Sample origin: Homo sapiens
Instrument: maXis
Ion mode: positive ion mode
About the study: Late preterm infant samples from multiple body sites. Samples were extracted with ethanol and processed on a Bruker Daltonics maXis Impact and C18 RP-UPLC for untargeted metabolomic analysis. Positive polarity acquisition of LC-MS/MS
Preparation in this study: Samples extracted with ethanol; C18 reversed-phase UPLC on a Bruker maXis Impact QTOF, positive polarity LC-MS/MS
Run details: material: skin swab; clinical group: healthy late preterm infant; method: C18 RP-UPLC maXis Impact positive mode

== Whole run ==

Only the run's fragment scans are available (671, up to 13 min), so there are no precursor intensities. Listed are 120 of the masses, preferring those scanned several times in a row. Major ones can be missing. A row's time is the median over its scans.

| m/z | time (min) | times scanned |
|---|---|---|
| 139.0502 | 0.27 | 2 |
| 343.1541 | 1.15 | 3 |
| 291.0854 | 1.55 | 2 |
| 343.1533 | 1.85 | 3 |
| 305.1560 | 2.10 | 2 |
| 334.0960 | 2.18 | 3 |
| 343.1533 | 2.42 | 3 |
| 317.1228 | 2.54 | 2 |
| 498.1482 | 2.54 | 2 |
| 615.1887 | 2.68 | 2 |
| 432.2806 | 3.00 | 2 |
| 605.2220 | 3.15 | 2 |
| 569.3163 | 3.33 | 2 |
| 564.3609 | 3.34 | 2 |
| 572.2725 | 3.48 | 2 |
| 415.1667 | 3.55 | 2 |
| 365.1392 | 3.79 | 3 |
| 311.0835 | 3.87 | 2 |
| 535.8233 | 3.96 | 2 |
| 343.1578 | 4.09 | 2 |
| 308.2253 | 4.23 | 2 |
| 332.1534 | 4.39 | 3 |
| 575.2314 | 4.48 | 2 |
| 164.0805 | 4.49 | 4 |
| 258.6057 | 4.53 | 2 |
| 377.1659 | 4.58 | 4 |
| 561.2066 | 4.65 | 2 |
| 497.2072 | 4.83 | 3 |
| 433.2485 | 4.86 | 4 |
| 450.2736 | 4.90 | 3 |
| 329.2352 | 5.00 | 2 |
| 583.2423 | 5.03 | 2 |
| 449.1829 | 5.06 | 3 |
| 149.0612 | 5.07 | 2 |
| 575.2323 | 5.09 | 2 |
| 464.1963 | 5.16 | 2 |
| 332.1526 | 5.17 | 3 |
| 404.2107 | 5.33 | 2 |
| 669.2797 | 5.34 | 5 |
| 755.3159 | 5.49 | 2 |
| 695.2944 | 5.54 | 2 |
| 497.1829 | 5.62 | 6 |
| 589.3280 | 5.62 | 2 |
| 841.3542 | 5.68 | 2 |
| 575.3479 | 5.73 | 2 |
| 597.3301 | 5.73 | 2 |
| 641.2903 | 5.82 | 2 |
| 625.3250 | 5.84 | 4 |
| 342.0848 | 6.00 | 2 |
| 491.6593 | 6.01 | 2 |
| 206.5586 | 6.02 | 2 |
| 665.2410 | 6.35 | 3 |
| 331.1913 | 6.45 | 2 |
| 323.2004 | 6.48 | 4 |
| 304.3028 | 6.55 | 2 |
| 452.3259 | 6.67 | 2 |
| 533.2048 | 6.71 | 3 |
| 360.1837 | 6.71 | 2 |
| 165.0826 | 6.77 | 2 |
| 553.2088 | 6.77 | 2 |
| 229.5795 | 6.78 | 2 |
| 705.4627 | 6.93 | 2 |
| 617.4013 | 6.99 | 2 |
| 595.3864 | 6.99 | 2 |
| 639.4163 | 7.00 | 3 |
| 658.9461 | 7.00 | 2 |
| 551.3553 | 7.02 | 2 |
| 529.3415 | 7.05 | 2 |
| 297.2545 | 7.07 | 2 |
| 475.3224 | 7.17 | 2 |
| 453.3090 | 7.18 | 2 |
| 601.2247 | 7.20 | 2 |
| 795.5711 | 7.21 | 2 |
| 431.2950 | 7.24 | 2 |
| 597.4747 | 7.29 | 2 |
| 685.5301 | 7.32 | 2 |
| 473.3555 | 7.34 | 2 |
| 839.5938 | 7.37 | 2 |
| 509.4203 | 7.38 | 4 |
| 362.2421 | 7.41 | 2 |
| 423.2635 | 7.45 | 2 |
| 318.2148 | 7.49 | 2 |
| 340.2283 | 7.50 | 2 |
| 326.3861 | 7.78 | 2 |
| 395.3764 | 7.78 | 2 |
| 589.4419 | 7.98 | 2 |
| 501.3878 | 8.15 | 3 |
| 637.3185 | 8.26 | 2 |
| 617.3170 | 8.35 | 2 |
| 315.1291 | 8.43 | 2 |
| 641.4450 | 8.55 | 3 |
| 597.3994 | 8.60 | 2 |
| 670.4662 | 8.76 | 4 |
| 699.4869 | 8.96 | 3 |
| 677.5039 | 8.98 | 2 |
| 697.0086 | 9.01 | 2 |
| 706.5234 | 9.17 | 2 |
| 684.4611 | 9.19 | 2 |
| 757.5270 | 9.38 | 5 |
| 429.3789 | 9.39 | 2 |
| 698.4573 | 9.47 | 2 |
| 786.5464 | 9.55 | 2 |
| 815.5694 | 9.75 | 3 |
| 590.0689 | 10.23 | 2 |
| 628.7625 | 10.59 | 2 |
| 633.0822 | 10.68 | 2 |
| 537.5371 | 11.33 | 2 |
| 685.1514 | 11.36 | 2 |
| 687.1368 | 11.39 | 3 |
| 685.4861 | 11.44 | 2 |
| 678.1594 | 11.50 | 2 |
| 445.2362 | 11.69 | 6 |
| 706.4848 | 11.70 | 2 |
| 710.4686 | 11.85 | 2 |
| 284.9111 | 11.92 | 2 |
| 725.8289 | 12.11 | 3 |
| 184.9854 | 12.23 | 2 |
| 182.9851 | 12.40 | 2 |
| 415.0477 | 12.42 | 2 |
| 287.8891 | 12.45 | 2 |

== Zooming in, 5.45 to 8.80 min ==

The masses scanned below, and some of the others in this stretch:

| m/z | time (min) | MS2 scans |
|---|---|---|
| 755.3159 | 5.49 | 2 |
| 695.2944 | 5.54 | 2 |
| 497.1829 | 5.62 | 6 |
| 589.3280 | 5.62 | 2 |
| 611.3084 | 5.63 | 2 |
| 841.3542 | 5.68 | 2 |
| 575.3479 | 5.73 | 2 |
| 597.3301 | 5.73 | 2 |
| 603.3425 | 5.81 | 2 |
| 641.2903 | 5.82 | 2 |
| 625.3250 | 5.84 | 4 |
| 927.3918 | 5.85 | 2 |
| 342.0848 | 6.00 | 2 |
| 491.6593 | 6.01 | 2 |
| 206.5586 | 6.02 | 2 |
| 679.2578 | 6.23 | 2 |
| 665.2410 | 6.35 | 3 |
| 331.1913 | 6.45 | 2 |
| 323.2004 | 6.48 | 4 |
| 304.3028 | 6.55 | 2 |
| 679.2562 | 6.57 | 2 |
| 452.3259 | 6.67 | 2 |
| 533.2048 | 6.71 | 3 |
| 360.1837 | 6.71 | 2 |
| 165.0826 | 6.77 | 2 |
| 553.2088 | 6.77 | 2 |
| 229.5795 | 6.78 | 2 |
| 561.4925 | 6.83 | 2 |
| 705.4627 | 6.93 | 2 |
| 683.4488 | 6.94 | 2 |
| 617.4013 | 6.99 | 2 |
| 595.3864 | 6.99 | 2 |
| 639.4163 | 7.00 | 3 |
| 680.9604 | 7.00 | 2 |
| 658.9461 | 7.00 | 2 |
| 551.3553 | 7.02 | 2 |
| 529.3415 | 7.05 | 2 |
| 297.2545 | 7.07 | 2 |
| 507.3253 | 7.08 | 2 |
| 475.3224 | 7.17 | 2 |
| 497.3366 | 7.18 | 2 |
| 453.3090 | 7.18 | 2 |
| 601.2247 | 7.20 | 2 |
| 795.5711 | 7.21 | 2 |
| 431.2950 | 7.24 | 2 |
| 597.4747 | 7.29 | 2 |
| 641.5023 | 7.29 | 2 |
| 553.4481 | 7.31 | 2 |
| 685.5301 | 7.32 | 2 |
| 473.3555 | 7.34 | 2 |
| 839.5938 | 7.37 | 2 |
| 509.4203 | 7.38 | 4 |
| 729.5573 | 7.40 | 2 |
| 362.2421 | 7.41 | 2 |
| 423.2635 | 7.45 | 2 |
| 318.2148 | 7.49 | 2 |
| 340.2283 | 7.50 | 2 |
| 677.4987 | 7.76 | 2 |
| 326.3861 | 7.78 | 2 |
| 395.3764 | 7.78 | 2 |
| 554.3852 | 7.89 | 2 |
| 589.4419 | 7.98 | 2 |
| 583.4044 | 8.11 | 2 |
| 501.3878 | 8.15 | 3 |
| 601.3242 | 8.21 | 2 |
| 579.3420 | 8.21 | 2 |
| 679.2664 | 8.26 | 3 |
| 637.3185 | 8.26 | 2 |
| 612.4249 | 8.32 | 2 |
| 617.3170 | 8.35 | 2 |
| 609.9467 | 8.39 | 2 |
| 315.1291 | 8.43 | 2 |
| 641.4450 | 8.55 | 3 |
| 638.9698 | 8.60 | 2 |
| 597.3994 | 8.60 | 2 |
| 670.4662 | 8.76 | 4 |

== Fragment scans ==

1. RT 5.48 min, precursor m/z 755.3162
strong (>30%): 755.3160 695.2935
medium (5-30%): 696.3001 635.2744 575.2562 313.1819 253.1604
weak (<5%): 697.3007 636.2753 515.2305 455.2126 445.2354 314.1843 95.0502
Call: Tentative composition C34H52NaO17+.
Peak formulas, by exact mass: 95.0502: C6H7O+; 253.1604: C18H21O+; 313.1819: C20H25O3+; 755.3160: C34H52NaO17+ (precursor)

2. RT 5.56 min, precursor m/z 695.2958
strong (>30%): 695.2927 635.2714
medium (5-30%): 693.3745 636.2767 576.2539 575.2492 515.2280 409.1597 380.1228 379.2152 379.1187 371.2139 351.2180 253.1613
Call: Tentative composition C32H48NaO15+. This scan alone may not settle the call.
Peak formulas, by exact mass: 253.1613: C18H21O+; 379.2152: C21H31O6+; 515.2280: C26H36NaO9+; 695.2927: C32H48NaO15+ (precursor)

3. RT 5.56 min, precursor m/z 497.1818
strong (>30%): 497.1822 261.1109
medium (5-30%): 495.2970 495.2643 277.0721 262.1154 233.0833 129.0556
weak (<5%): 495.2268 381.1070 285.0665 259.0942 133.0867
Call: Likely formula C25H30O9 ([M+Na]+, ion C25H30NaO9+). Class: Benzene and substituted derivatives. This scan alone may not settle the call.
Peak formulas, by exact mass: 129.0556: C6H9O3+; 133.0867: C6H13O3+; 233.0833: C13H13O4+; 497.1822: C25H30NaO9+ (precursor)

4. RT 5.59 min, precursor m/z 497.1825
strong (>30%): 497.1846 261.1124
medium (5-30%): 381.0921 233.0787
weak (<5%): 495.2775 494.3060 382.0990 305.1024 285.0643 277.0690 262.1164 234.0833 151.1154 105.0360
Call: Likely formula C25H30O9 ([M+Na]+, ion C25H30NaO9+). Class: Benzene and substituted derivatives. This scan alone may not settle the call.
Peak formulas, by exact mass: 285.0643: C12H13O8+; 381.0921: C19H18NaO7+; 497.1846: C25H30NaO9+ (precursor)

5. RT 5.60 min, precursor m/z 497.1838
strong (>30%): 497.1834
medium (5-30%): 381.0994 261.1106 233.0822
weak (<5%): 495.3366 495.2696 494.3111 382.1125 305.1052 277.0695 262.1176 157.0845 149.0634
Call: Likely formula C25H30O9 ([M+Na]+, ion C25H30NaO9+). Class: Benzene and substituted derivatives. This scan alone may not settle the call.
Peak formulas, by exact mass: 233.0822: C13H13O4+; 305.1052: C16H17O6+; 381.0994: C19H18NaO7+; 497.1834: C25H30NaO9+ (precursor)

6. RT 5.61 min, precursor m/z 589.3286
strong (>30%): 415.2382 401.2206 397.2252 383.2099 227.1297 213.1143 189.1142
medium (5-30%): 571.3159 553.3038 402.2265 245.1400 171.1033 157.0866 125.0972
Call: Tentative composition C29H49O12+. This ion alone may not settle the call.
Peak formulas, by exact mass: 125.0972: C8H13O+; 157.0866: C8H13O3+; 171.1033: C9H15O3+; 189.1142: C9H17O4+; 213.1143: C11H17O4+; 227.1297: C12H19O4+; 245.1400: C12H21O5+; 383.2099: C20H31O7+; 397.2252: C21H33O7+; 401.2206: C20H33O8+; 415.2382: C21H35O8+; 553.3038: C29H45O10+ (loss of 2 H2O); 571.3159: C29H47O11+ (loss of H2O)

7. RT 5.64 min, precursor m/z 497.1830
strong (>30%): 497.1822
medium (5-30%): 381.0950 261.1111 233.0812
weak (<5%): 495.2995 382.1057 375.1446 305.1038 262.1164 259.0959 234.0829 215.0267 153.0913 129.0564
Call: Likely formula C25H30O9 ([M+Na]+, ion C25H30NaO9+). This scan alone may not settle the call.
Peak formulas, by exact mass: 129.0564: C6H9O3+; 153.0913: C9H13O2+; 381.0950: C19H18NaO7+; 497.1822: C25H30NaO9+ (precursor)

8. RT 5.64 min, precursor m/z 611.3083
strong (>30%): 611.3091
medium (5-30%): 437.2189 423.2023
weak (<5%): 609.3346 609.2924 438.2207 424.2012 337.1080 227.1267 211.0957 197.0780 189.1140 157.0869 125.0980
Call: Tentative composition C29H48NaO12+.
Peak formulas, by exact mass: 125.0980: C8H13O+; 157.0869: C8H13O3+; 189.1140: C9H17O4+; 197.0780: C8H14NaO4+; 337.1080: C11H22NaO10+; 611.3091: C29H48NaO12+ (precursor)

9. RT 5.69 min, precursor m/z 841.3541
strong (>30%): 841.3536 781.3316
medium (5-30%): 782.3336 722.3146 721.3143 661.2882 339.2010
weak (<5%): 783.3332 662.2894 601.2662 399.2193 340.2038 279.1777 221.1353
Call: Neutral losses: C2H4O2 to 781.3316, C6H12O6 to 661.2882.

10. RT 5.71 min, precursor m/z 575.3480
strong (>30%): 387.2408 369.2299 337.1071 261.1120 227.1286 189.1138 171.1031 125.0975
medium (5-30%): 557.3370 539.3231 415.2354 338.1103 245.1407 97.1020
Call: Tentative composition C29H51O11+. This scan alone may not settle the call.
Peak formulas, by exact mass: 97.1020: C7H13+; 125.0975: C8H13O+; 171.1031: C9H15O3+; 189.1138: C9H17O4+; 227.1286: C12H19O4+; 245.1407: C12H21O5+; 261.1120: C15H17O4+; 369.2299: C20H33O6+; 387.2408: C20H35O7+; 415.2354: C21H35O8+; 539.3231: C29H47O9+ (loss of 2 H2O); 557.3370: C29H49O10+ (loss of H2O)

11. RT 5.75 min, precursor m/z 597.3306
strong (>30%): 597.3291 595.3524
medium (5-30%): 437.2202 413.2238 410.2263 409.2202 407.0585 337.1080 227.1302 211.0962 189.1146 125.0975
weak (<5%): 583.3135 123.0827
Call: Ion formula C29H50NaO11+; adduct and structure open. This scan alone may not settle the call.
Peak formulas, by exact mass: 125.0975: C8H13O+; 189.1146: C9H17O4+; 227.1302: C12H19O4+; 337.1080: C11H22NaO10+; 437.2202: C21H34NaO8+; 583.3135: C28H48NaO11+ (loss of CH2); 597.3291: C29H50NaO11+ (precursor)

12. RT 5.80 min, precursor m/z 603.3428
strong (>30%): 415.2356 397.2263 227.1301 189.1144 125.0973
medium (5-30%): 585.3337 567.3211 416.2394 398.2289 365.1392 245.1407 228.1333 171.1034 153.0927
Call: Tentative composition C30H51O12+.
Peak formulas, by exact mass: 125.0973: C8H13O+; 153.0927: C9H13O2+; 171.1034: C9H15O3+; 189.1144: C9H17O4+; 227.1301: C12H19O4+; 245.1407: C12H21O5+; 397.2263: C21H33O7+; 415.2356: C21H35O8+; 567.3211: C30H47O10+ (loss of 2 H2O); 585.3337: C30H49O11+ (loss of H2O)

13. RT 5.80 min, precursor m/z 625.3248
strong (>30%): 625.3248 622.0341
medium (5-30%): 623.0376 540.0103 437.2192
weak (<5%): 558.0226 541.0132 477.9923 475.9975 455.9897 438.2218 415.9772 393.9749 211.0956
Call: Tentative composition C30H50NaO12+. This scan alone may not settle the call. Much of the strong signal is not assigned to this ion.

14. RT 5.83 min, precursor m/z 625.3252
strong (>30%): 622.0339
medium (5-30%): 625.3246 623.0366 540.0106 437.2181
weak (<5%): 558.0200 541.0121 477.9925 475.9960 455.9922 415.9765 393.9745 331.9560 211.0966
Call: Tentative composition C30H50NaO12+. This scan alone may not settle the call. Much of the strong signal is not assigned to this ion.

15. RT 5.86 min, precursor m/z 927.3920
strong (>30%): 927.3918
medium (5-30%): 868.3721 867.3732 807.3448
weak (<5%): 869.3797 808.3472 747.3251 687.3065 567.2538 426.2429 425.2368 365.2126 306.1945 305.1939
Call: Neutral losses: C2H4O2 to 867.3732, C6H12O6 to 747.3251.

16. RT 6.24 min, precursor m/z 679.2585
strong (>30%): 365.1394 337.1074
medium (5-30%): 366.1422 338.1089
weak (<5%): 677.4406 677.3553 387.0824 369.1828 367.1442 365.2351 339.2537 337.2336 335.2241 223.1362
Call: Tentative composition C38H40NaO10+. This ion alone may not settle the call.

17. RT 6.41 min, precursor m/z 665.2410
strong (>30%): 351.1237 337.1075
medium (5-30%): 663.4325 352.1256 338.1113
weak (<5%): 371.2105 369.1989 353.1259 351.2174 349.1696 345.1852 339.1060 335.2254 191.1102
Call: Ranked ion formulas (unconfirmed): C36H43O8P2+, score 0.14.

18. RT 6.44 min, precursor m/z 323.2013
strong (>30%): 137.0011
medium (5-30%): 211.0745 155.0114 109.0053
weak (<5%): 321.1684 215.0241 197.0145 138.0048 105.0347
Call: Likely butyl 3-dibutoxyphosphorylpropanoate, CCCCOC(=O)CCP(=O)(OCCCC)OCCCC (C15H31O5P, [M+H]+). Class: Organic phosphonic acids and derivatives.
Peak formulas, by exact mass: 109.0053: C2H6O3P+; 137.0011: C3H6O4P+; 211.0745: C7H16O5P+
Possible structures for C15H31O5P [M+H]+ (probability): butyl 3-dibutoxyphosphorylpropanoate, CCCCOC(=O)CCP(=O)(OCCCC)OCCCC: 0.72; other: 0.28

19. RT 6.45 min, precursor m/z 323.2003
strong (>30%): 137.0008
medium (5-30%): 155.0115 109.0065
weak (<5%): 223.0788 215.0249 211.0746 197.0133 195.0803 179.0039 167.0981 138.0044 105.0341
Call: Likely butyl 3-dibutoxyphosphorylpropanoate, CCCCOC(=O)CCP(=O)(OCCCC)OCCCC (C15H31O5P, [M+H]+). Class: Organic phosphonic acids and derivatives.
Peak formulas, by exact mass: 109.0065: C2H6O3P+; 137.0008: C3H6O4P+; 211.0746: C7H16O5P+
Possible structures for C15H31O5P [M+H]+ (probability): butyl 3-dibutoxyphosphorylpropanoate, CCCCOC(=O)CCP(=O)(OCCCC)OCCCC: 0.71; other: 0.29

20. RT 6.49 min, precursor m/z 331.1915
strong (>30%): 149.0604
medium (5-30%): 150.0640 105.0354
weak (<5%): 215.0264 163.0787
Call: Tentatively 2-(2-heptoxyethoxy)ethyl benzoate, CCCCCCCOCCOCCOC(=O)c1ccccc1 (C18H28O4, [M+Na]+).
Peak formulas, by exact mass: 105.0354: C7H5O+; 149.0604: C9H9O2+
Possible structures for C18H28O4 [M+Na]+ (probability): 2-(2-heptoxyethoxy)ethyl benzoate, CCCCCCCOCCOCCOC(=O)c1ccccc1: 0.58; other: 0.42

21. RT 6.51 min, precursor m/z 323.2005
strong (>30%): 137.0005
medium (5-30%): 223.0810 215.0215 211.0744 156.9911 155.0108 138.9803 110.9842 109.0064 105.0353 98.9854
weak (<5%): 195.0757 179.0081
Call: Likely formula C15H31O5P ([M+H]+, ion C15H32O5P+). Class: Organic phosphonic acids and derivatives.
Peak formulas, by exact mass: 98.9854: H4O4P+; 105.0353: C7H5O+; 109.0064: C2H6O3P+; 110.9842: CH4O4P+; 137.0005: C3H6O4P+; 138.9803: C2H4O5P+; 155.0108: C3H8O5P+; 211.0744: C7H16O5P+
Possible structures for C15H31O5P [M+H]+ (probability): butyl 3-dibutoxyphosphorylpropanoate, CCCCOC(=O)CCP(=O)(OCCCC)OCCCC: 0.35; butyl 2-dibutoxyphosphorylpropanoate, CCCCOC(=O)C(C)P(=O)(OCCCC)OCCCC: 0.07; other: 0.58

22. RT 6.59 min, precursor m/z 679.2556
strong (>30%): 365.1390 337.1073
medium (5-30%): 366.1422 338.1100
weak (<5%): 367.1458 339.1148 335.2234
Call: Tentative composition C38H40NaO10+. This ion alone may not settle the call.

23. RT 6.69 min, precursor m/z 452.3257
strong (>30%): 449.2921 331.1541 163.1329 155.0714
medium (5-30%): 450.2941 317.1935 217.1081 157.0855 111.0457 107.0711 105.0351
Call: Tentatively Bis[2-(2-butoxyethoxy)ethyl] hexandioate, CCCCOCCOCCOC(=O)CCCCC(=O)OCCOCCOCCCC (C22H42O8, [M+NH4]+).
Peak formulas, by exact mass: 105.0351: C7H5O+; 107.0711: C4H11O3+; 111.0457: C6H7O2+; 155.0714: C8H11O3+; 157.0855: C8H13O3+; 163.1329: C8H19O3+; 217.1081: C10H17O5+
Possible structures for C22H42O8 [M+NH4]+ (probability): Bis[2-(2-butoxyethoxy)ethyl] hexandioate, CCCCOCCOCCOC(=O)CCCCC(=O)OCCOCCOCCCC: 0.54; bis[2-(2-butoxyethoxy)ethyl] 3-methylpentanedioate, CCCCOCCOCCOC(=O)CC(C)CC(=O)OCCOCCOCCCC: 0.06; bis[2-[2-(2-methylpropoxy)ethoxy]ethyl] hexanedioate, CC(C)COCCOCCOC(=O)CCCCC(=O)OCCOCCOCC(C)C: 0.03; other: 0.37

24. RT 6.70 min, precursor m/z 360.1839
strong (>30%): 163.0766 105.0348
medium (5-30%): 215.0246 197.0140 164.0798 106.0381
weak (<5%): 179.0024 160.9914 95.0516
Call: Tentative composition C20H26NO5+. This ion alone may not settle the call.
Peak formulas, by exact mass: 105.0348: C7H5O+; 163.0766: C10H11O2+

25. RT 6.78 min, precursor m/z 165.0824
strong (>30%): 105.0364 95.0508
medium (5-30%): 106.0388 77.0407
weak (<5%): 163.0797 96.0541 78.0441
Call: Tentative composition C10H11O2+. The selected precursor is its M+2 isotope peak.

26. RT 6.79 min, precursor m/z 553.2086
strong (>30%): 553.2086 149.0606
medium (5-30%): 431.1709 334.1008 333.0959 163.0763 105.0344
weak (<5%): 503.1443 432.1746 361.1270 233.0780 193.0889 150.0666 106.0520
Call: Likely formula C28H34O10 ([M+Na]+, ion C28H34NaO10+).
Peak formulas, by exact mass: 105.0344: C7H5O+; 149.0606: C9H9O2+; 163.0763: C10H11O2+; 553.2086: C28H34NaO10+ (precursor)
Possible structures for C28H34O10 [M+Na]+ (probability): bis[2-(2-benzoyloxyethoxy)ethyl] hexanedioate, O=C(CCCCC(=O)OCCOCCOC(=O)c1ccccc1)OCCOCCOC(=O)c1ccccc1: 0.07; O=C(CCC(=O)OCCOCCOC(=O)c1ccccc1)OCCCOCCCOC(=O)c1ccccc1 (in silico): 0.04; other: 0.89

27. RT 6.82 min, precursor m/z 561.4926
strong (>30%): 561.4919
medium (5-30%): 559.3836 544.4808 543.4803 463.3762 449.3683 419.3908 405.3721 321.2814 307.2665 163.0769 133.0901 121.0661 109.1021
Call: Ion formula C36H65O4+; adduct and structure open. This scan alone may not settle the call.
Peak formulas, by exact mass: 109.1021: C8H13+; 121.0661: C8H9O+; 163.0769: C10H11O2+; 307.2665: C20H35O2+; 321.2814: C21H37O2+; 405.3721: C27H49O2+; 419.3908: C28H51O2+; 449.3683: C28H49O4+; 463.3762: C29H51O4+ (loss of C7H14); 543.4803: C36H63O3+ (loss of H2O); 561.4919: C36H65O4+ (precursor)

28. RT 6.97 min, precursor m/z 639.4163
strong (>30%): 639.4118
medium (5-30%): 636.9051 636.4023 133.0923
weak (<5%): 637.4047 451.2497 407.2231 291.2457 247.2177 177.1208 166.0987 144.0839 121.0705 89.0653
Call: Tentative composition C33H60NaO10+. This scan alone may not settle the call.

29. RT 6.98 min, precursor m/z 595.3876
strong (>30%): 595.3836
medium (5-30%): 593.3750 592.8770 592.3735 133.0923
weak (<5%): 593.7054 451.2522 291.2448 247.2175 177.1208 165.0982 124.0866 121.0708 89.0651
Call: Tentative composition C31H56NaO9+. This scan alone may not settle the call.

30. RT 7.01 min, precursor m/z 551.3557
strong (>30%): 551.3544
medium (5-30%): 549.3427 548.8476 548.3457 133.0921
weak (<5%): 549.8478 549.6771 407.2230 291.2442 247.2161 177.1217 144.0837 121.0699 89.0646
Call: Tentative composition C29H52NaO8+. This ion alone may not settle the call.

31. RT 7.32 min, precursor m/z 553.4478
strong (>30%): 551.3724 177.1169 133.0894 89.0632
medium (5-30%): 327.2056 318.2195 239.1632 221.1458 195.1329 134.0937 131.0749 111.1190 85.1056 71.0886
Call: Tentative composition C28H61N2O8+. This ion alone may not settle the call.
Peak formulas, by exact mass: 195.1329: C7H19N2O4+; 327.2056: C14H31O8+

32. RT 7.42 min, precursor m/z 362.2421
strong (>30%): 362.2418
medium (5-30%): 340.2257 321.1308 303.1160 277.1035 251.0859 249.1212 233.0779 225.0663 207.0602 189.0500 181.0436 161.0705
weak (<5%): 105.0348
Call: Reads as calcium adduct ion (CaC17H39N2OCl+).

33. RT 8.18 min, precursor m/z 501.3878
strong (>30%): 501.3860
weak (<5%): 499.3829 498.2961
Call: Tentative composition C30H54NaO4+. This ion alone may not settle the call.

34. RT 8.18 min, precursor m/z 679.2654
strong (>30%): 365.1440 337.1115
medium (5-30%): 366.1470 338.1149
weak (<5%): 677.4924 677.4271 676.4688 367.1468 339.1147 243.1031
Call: Ranked ion formulas (unconfirmed): C33H43O15+, score 0.13.

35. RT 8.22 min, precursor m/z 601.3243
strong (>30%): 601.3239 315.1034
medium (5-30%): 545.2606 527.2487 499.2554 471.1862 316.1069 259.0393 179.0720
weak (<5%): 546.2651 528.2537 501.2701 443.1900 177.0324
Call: Neutral losses: C4H8 to 545.2606. Ranked ion formulas (unconfirmed): C30H49O12+, score 0.30.

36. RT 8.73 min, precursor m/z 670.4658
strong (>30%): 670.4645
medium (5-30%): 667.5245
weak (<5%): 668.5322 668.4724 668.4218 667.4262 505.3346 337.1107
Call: Tentative composition C38H65NNaO7+. This ion alone may not settle the call.

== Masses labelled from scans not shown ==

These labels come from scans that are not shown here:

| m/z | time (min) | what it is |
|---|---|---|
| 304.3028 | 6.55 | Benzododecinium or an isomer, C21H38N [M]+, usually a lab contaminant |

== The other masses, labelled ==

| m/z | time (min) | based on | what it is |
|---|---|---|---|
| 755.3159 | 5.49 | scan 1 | tentatively C34H52NaO17+ |
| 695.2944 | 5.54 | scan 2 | tentatively C32H48NaO15+ |
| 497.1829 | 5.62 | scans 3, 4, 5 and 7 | probably C25H30O9 [M+Na]+ |
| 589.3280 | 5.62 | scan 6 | tentatively C29H49O12+ |
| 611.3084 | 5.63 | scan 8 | tentatively C29H48NaO12+ |
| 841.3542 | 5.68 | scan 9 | unassigned |
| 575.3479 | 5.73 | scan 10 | tentatively C29H51O11+ |
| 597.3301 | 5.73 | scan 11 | probably C29H50NaO11+ |
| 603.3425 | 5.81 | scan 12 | tentatively C30H51O12+ |
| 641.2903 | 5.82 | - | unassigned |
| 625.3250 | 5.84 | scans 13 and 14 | tentatively C30H50NaO12+ (the spectrum may be mixed) |
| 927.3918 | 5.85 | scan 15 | unassigned |
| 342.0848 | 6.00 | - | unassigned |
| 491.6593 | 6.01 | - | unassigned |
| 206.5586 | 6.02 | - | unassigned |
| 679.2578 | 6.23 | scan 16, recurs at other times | tentatively C38H40NaO10+ (perhaps background, or a peak's tail) |
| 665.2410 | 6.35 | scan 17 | unassigned |
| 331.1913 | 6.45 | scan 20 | tentatively 2-(2-heptoxyethoxy)ethyl benzoate, C18H28O4 [M+Na]+, usually a lab contaminant |
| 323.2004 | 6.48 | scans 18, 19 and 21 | likely butyl 3-dibutoxyphosphorylpropanoate, C15H31O5P [M+H]+, usually a lab contaminant |
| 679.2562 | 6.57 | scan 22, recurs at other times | tentatively C38H40NaO10+ (perhaps background, or a peak's tail) |
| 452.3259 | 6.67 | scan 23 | tentatively Bis[2-(2-butoxyethoxy)ethyl] hexandioate, C22H42O8 [M+NH4]+, usually a lab contaminant |
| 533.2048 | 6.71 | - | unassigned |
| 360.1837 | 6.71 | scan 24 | tentatively C20H26NO5+ |
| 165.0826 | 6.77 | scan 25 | perhaps an isotope peak of C10H11O2+ |
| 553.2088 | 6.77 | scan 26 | probably C28H34O10 [M+Na]+ |
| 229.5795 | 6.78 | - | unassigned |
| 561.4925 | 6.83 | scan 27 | probably C36H65O4+ |
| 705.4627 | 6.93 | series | probably a PEG-type polymer or detergent, in a series with steps of C2H4O |
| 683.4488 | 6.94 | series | probably a PEG-type polymer or detergent, in a series with steps of C2H4O |
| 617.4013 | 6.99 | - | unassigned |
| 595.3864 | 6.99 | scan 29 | tentatively C31H56NaO9+ |
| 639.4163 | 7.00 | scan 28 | tentatively C33H60NaO10+ |
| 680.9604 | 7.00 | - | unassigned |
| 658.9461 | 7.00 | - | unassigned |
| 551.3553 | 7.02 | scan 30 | tentatively C29H52NaO8+ |
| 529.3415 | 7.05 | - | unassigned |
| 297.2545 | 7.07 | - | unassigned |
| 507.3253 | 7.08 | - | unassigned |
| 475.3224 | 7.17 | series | probably a PEG-type polymer or detergent, in a series with steps of C2H4O |
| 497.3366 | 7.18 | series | probably a PEG-type polymer or detergent, in a series with steps of C2H4O |
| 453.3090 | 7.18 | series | probably a PEG-type polymer or detergent, in a series with steps of C2H4O |
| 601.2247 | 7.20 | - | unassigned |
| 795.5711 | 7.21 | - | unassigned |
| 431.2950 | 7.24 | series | probably a PEG-type polymer or detergent, in a series with steps of C2H4O |
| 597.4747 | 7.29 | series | probably a PEG-type polymer or detergent, in a series with steps of C2H4O |
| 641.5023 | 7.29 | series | probably a PEG-type polymer or detergent, in a series with steps of C2H4O |
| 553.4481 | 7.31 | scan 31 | tentatively C28H61N2O8+ |
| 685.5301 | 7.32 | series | probably a PEG-type polymer or detergent, in a series with steps of C2H4O |
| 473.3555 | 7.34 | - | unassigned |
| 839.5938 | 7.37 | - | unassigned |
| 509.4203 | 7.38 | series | probably a PEG-type polymer or detergent, in a series with steps of C2H4O |
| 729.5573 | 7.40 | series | probably a PEG-type polymer or detergent, in a series with steps of C2H4O |
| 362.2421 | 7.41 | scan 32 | probably a calcium adduct ion |
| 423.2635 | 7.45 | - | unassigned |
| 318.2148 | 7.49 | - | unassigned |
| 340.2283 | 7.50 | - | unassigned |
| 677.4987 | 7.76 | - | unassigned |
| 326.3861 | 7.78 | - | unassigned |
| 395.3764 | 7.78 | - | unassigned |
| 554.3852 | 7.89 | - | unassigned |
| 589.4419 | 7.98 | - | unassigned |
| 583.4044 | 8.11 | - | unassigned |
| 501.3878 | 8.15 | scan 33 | tentatively C30H54NaO4+ |
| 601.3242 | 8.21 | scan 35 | unassigned |
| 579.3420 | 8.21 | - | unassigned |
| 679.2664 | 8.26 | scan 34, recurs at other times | unassigned (perhaps background, or a peak's tail) |
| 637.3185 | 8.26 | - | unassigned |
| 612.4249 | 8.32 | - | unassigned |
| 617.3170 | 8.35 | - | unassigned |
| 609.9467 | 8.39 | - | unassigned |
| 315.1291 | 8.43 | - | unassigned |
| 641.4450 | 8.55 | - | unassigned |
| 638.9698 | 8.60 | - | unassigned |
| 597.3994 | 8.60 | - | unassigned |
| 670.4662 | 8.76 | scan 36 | tentatively C38H65NNaO7+ |